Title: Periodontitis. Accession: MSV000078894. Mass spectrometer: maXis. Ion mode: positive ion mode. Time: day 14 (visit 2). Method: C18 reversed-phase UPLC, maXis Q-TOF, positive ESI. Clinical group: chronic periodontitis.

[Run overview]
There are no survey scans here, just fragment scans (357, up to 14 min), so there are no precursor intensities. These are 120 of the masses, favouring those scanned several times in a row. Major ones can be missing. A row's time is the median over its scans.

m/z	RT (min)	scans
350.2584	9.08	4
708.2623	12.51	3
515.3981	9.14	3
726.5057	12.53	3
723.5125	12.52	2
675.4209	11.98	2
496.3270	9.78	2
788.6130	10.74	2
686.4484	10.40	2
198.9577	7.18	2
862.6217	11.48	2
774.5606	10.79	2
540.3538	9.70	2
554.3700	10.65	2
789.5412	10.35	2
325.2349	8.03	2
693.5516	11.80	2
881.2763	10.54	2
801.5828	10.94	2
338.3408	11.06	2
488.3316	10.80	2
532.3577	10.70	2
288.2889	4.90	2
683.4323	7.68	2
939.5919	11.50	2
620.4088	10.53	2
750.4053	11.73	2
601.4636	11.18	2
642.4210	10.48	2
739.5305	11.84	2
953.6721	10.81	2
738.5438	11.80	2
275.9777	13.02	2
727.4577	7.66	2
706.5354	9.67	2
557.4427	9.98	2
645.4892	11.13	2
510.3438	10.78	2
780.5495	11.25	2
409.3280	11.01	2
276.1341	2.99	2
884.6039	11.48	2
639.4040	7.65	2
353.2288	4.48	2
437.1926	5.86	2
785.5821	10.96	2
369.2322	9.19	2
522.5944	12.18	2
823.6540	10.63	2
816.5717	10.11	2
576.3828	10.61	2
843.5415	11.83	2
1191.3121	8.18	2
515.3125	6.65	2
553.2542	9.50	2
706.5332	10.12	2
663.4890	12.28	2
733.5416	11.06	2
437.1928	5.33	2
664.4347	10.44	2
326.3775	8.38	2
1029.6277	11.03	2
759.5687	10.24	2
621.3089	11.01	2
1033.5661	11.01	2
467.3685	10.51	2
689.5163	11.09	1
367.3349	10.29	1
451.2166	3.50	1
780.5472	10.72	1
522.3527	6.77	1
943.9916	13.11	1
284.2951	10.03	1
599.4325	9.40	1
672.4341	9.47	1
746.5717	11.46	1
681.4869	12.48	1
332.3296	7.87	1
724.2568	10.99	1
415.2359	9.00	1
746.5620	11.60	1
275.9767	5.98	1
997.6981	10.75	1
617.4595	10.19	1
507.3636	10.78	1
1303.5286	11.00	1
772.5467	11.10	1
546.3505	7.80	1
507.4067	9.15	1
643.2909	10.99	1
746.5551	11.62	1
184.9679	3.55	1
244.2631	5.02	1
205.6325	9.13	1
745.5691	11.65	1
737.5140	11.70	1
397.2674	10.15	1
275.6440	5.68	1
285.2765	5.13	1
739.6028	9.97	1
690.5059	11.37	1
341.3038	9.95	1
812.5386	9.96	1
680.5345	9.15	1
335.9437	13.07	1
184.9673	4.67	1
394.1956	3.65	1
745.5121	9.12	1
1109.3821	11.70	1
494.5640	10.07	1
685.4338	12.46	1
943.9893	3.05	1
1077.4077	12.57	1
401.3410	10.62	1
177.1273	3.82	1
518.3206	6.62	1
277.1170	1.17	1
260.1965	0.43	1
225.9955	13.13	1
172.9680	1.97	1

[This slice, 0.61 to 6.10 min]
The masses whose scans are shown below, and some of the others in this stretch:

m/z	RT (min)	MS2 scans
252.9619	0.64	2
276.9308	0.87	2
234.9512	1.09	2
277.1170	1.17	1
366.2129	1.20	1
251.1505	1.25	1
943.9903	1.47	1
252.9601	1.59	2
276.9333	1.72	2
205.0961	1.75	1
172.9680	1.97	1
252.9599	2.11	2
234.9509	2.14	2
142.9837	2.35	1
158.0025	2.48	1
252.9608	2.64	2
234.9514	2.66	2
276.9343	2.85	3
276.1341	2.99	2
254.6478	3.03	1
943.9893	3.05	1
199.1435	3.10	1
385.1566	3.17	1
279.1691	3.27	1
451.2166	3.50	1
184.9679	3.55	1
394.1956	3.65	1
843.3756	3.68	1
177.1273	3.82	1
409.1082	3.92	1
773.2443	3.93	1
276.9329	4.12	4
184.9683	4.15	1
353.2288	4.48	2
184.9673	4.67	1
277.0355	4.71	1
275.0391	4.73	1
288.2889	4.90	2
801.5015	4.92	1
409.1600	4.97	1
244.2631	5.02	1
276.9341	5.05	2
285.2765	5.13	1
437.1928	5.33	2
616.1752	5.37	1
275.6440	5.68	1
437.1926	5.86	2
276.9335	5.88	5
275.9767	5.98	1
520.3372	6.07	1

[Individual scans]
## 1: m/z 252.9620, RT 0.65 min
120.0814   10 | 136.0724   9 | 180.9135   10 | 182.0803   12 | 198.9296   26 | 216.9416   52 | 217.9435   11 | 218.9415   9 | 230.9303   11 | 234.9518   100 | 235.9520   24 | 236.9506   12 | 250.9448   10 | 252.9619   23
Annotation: Likely inorganic or metal-containing ion. A better scan would help confirm this.

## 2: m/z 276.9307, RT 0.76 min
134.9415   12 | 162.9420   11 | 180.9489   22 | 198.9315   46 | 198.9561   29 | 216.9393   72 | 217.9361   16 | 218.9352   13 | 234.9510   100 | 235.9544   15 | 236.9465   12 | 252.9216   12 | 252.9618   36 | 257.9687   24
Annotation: Likely inorganic or metal-containing ion.

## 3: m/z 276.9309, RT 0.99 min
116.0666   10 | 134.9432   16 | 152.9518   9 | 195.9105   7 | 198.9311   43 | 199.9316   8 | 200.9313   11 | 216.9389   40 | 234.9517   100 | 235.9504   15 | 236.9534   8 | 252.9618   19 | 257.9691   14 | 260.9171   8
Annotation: Likely inorganic or metal-containing ion.

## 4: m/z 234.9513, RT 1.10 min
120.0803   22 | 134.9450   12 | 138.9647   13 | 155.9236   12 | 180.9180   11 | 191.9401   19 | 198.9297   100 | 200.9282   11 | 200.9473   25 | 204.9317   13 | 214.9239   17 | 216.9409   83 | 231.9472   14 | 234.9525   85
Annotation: Precursor loses H2O to 216.9409, 2 H2O to 198.9297. No confident formula. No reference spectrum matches.

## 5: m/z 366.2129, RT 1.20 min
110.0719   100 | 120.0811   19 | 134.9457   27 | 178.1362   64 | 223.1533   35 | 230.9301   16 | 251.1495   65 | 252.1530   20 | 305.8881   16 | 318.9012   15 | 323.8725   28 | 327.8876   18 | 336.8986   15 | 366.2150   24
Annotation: Ranked ion formulas (unconfirmed): C16H32NO8+ 0.22. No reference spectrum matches.

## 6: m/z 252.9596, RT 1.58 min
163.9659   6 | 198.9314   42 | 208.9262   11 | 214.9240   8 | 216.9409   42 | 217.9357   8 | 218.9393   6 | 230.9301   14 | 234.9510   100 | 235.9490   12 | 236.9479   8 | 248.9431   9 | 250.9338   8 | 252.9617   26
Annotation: Likely inorganic or metal-containing ion.

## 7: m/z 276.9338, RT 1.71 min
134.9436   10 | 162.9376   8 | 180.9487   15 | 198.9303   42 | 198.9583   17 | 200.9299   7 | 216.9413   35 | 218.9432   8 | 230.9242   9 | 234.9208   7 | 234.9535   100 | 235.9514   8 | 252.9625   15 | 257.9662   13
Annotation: Likely inorganic or metal-containing ion.

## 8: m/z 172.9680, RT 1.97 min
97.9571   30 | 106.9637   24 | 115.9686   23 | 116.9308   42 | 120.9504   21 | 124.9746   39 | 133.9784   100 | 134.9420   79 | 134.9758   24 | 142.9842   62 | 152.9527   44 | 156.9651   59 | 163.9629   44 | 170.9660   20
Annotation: Likely inorganic or metal-containing ion. A better scan would help confirm this.

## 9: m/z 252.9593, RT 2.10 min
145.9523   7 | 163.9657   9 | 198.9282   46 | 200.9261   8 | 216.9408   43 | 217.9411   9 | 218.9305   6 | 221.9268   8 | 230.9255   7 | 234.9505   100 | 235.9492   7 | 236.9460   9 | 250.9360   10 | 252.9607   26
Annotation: Likely inorganic or metal-containing ion.

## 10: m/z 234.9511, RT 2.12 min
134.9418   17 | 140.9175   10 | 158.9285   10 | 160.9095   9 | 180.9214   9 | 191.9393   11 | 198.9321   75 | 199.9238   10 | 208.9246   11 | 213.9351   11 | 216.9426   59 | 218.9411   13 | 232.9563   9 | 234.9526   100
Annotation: Precursor loses H2O to 216.9426, 2 H2O to 198.9321, 3 H2O to 180.9214. No confident formula. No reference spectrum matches.

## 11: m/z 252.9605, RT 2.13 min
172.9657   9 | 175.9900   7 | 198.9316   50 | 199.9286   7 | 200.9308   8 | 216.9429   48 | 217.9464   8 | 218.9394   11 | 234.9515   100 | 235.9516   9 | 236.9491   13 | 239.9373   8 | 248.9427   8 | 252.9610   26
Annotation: Likely inorganic or metal-containing ion.

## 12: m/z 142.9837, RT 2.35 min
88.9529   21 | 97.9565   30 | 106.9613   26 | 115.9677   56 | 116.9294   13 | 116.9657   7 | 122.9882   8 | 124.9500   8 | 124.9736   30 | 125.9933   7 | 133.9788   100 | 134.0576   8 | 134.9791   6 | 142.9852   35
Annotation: Likely inorganic or metal-containing ion.

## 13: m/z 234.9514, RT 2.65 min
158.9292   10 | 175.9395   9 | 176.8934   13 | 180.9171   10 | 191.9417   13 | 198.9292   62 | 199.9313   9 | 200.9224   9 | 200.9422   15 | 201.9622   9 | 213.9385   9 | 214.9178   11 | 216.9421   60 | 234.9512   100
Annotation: Precursor loses H2O to 216.9421, 2 H2O to 198.9292. No confident formula. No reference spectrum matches.

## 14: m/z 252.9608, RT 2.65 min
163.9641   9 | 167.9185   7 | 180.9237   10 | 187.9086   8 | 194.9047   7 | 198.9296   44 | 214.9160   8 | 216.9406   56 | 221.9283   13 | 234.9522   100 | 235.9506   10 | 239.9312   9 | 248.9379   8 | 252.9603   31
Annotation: Precursor loses H2O to 234.9522, 2 H2O to 216.9406, 3 H2O to 198.9296. No confident formula. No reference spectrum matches.

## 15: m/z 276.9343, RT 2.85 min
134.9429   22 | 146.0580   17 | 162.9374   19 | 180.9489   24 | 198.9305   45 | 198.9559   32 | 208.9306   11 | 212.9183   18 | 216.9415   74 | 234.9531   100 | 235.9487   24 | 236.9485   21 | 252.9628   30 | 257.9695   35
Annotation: Likely inorganic or metal-containing ion.

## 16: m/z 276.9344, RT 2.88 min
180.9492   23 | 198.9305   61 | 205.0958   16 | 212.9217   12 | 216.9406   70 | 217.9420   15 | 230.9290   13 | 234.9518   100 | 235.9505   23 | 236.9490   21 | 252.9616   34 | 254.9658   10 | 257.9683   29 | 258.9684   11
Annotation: Likely inorganic or metal-containing ion.

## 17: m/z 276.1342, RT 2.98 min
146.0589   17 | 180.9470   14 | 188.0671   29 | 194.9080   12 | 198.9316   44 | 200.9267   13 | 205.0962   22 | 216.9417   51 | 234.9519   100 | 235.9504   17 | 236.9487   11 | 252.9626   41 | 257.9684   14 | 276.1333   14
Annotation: Likely inorganic or metal-containing ion.

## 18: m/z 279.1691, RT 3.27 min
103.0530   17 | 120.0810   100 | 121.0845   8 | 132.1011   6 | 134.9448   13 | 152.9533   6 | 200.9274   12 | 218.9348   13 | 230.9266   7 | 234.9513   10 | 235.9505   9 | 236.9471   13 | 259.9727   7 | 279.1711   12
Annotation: [M+H]+ of C15H22N2O3; a weak lead is Phenylalanylisoleucine, CCC(C)C(NC(=O)C(N)Cc1ccccc1)C(=O)O or something close to it. Likely class: Carboxylic acids and derivatives.
Chance of each structure for C15H22N2O3 [M+H]+:
- 0.07 Phenylalanylisoleucine, CCC(C)C(NC(=O)C(N)Cc1ccccc1)C(=O)O
- 0.06 H-Phe-Leu-OH, CC(C)CC(NC(=O)C(N)Cc1ccccc1)C(=O)O
- 0.87 other
Peak formulas, by exact mass:
- 103.0530 = C8H7+
- 120.0810 = C8H10N+
- 132.1011 = C6H14NO2+
- 279.1711 = C15H23N2O3+ precursor

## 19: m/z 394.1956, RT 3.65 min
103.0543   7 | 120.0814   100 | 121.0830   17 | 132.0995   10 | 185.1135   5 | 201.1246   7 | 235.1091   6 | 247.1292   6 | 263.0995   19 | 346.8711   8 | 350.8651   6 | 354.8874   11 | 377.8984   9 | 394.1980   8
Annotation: Best ion formula, uncertain: C19H28N3O6+. This spectrum alone may not be enough to confirm it.
Peak formulas, by exact mass:
- 103.0543 = C8H7+
- 120.0814 = C8H10N+
- 201.1246 = C9H17N2O3+
- 235.1091 = C12H15N2O3+
- 247.1292 = C10H19N2O5+
- 394.1980 = C19H28N3O6+ precursor

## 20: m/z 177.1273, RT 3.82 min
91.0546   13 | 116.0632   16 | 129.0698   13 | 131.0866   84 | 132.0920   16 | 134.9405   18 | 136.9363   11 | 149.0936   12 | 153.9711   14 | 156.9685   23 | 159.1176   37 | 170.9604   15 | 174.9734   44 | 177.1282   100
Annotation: Best ion formula, uncertain: C12H17O+.

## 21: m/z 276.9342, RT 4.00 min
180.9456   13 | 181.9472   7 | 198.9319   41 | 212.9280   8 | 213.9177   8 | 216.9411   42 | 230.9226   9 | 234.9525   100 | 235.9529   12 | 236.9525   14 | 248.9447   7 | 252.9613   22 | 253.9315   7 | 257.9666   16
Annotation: Likely inorganic or metal-containing ion.

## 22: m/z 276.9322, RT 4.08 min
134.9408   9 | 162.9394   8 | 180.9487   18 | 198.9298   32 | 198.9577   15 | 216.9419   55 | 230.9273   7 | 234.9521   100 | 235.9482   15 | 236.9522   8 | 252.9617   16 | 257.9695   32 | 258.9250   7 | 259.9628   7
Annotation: Likely inorganic or metal-containing ion.

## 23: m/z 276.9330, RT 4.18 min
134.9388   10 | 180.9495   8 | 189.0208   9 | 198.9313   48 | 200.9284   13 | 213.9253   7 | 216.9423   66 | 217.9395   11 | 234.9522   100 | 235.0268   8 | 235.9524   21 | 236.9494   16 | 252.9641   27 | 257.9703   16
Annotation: Likely inorganic or metal-containing ion.

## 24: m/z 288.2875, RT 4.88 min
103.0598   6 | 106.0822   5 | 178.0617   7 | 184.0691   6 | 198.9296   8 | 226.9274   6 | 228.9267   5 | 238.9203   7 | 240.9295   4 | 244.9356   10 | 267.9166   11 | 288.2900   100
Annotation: Best ion formula, uncertain: C17H38NO2+. A better scan would help confirm this.

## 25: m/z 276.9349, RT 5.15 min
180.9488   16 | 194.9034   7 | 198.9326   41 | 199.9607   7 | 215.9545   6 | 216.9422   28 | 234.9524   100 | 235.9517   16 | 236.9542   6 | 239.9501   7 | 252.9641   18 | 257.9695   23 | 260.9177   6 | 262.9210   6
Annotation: Likely inorganic or metal-containing ion.

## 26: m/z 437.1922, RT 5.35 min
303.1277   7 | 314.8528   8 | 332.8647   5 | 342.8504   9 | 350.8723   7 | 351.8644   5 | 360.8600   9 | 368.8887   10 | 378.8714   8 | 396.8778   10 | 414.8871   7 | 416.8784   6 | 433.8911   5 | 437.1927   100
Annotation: Best ion formula, uncertain: C24H30NaO6+. This ion alone may not settle the call.

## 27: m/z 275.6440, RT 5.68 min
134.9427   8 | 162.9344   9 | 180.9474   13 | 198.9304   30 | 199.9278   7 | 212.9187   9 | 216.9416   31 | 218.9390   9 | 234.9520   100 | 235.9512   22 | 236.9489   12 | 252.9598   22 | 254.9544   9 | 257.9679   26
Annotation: Likely inorganic or metal-containing ion.

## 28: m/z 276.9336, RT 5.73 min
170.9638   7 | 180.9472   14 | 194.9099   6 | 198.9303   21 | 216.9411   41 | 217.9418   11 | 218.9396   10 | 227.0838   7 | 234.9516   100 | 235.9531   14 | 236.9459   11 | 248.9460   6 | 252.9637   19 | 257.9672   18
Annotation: Likely inorganic or metal-containing ion.

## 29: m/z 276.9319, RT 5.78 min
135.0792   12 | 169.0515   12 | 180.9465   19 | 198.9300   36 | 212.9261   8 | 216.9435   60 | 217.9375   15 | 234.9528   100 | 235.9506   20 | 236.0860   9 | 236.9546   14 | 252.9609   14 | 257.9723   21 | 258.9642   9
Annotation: Likely inorganic or metal-containing ion.

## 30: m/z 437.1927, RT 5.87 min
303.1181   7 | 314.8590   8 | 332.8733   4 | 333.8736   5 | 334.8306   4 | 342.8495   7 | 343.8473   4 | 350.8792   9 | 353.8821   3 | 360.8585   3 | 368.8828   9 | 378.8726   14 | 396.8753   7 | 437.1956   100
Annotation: Best ion formula, uncertain: C24H30NaO6+. This ion alone may not settle the call.

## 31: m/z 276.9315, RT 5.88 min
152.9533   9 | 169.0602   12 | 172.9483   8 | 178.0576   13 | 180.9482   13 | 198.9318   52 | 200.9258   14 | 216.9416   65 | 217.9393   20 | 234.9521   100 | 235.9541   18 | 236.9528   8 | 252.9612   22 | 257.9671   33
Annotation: Likely inorganic or metal-containing ion.

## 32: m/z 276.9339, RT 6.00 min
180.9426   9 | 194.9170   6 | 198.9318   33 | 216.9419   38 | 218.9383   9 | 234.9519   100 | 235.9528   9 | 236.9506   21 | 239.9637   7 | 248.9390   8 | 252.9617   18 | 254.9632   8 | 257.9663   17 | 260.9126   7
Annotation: Likely inorganic or metal-containing ion.

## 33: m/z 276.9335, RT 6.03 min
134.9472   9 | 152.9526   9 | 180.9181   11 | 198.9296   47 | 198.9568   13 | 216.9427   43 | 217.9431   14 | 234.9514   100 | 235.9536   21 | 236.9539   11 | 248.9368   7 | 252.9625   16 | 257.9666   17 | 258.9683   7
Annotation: Likely inorganic or metal-containing ion.

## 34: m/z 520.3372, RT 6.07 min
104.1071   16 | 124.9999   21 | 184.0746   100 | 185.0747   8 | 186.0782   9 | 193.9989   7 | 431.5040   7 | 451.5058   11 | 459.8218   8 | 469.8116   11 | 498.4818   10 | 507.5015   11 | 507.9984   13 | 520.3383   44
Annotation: Level 3: LPC 18:2 | C26H50NO7P | [M+H]+. Double-bond position and branching are not determined.
Peak formulas, by exact mass:
- 104.1071 = C5H14NO+
- 124.9999 = C2H6O4P+
- 193.9989 = C8H5NO3P+
- 520.3383 = C26H51NO7P+ precursor

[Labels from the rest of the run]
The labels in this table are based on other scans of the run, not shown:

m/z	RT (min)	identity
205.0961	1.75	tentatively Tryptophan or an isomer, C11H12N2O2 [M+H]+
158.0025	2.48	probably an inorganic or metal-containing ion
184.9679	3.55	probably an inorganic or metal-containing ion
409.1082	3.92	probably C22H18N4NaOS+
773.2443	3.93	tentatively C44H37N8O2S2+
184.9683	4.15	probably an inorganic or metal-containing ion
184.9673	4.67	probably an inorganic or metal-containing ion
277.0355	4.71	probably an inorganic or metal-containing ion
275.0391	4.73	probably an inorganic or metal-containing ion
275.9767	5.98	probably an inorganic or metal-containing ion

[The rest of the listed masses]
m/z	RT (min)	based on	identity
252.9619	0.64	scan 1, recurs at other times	probably an inorganic or metal-containing ion (perhaps background, or a peak's tail)
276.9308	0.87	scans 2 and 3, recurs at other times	probably an inorganic or metal-containing ion (perhaps background, or a peak's tail)
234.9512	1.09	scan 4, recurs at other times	unassigned (perhaps background, or a peak's tail)
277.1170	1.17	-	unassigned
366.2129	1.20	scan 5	unassigned
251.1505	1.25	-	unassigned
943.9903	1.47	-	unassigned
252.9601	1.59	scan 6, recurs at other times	probably an inorganic or metal-containing ion (perhaps background, or a peak's tail)
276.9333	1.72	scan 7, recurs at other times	probably an inorganic or metal-containing ion (perhaps background, or a peak's tail)
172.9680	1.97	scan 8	probably an inorganic or metal-containing ion
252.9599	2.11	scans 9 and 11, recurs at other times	probably an inorganic or metal-containing ion (perhaps background, or a peak's tail)
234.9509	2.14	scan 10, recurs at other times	unassigned (perhaps background, or a peak's tail)
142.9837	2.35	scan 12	probably an inorganic or metal-containing ion
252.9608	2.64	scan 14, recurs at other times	unassigned (perhaps background, or a peak's tail)
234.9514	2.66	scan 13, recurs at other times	unassigned (perhaps background, or a peak's tail)
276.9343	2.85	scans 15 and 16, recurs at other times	probably an inorganic or metal-containing ion (perhaps background, or a peak's tail)
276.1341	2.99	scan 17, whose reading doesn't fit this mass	unassigned
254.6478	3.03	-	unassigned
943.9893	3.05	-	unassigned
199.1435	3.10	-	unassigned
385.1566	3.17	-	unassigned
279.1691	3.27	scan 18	tentatively Phenylalanylisoleucine or an isomer, C15H22N2O3 [M+H]+
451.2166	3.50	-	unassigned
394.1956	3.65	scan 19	tentatively C19H28N3O6+
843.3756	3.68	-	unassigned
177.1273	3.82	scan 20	tentatively C12H17O+
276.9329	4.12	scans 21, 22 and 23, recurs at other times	probably an inorganic or metal-containing ion (perhaps background, or a peak's tail)
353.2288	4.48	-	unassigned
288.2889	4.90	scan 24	tentatively C17H38NO2+
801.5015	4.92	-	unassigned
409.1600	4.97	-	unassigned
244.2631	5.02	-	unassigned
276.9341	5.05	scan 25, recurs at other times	probably an inorganic or metal-containing ion (perhaps background, or a peak's tail)
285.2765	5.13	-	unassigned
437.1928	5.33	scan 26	tentatively C24H30NaO6+
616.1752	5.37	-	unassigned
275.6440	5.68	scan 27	probably an inorganic or metal-containing ion
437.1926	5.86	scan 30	tentatively C24H30NaO6+
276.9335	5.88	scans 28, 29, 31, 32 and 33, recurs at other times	probably an inorganic or metal-containing ion (perhaps background, or a peak's tail)
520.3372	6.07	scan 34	LPC 18:2, C26H50NO7P [M+H]+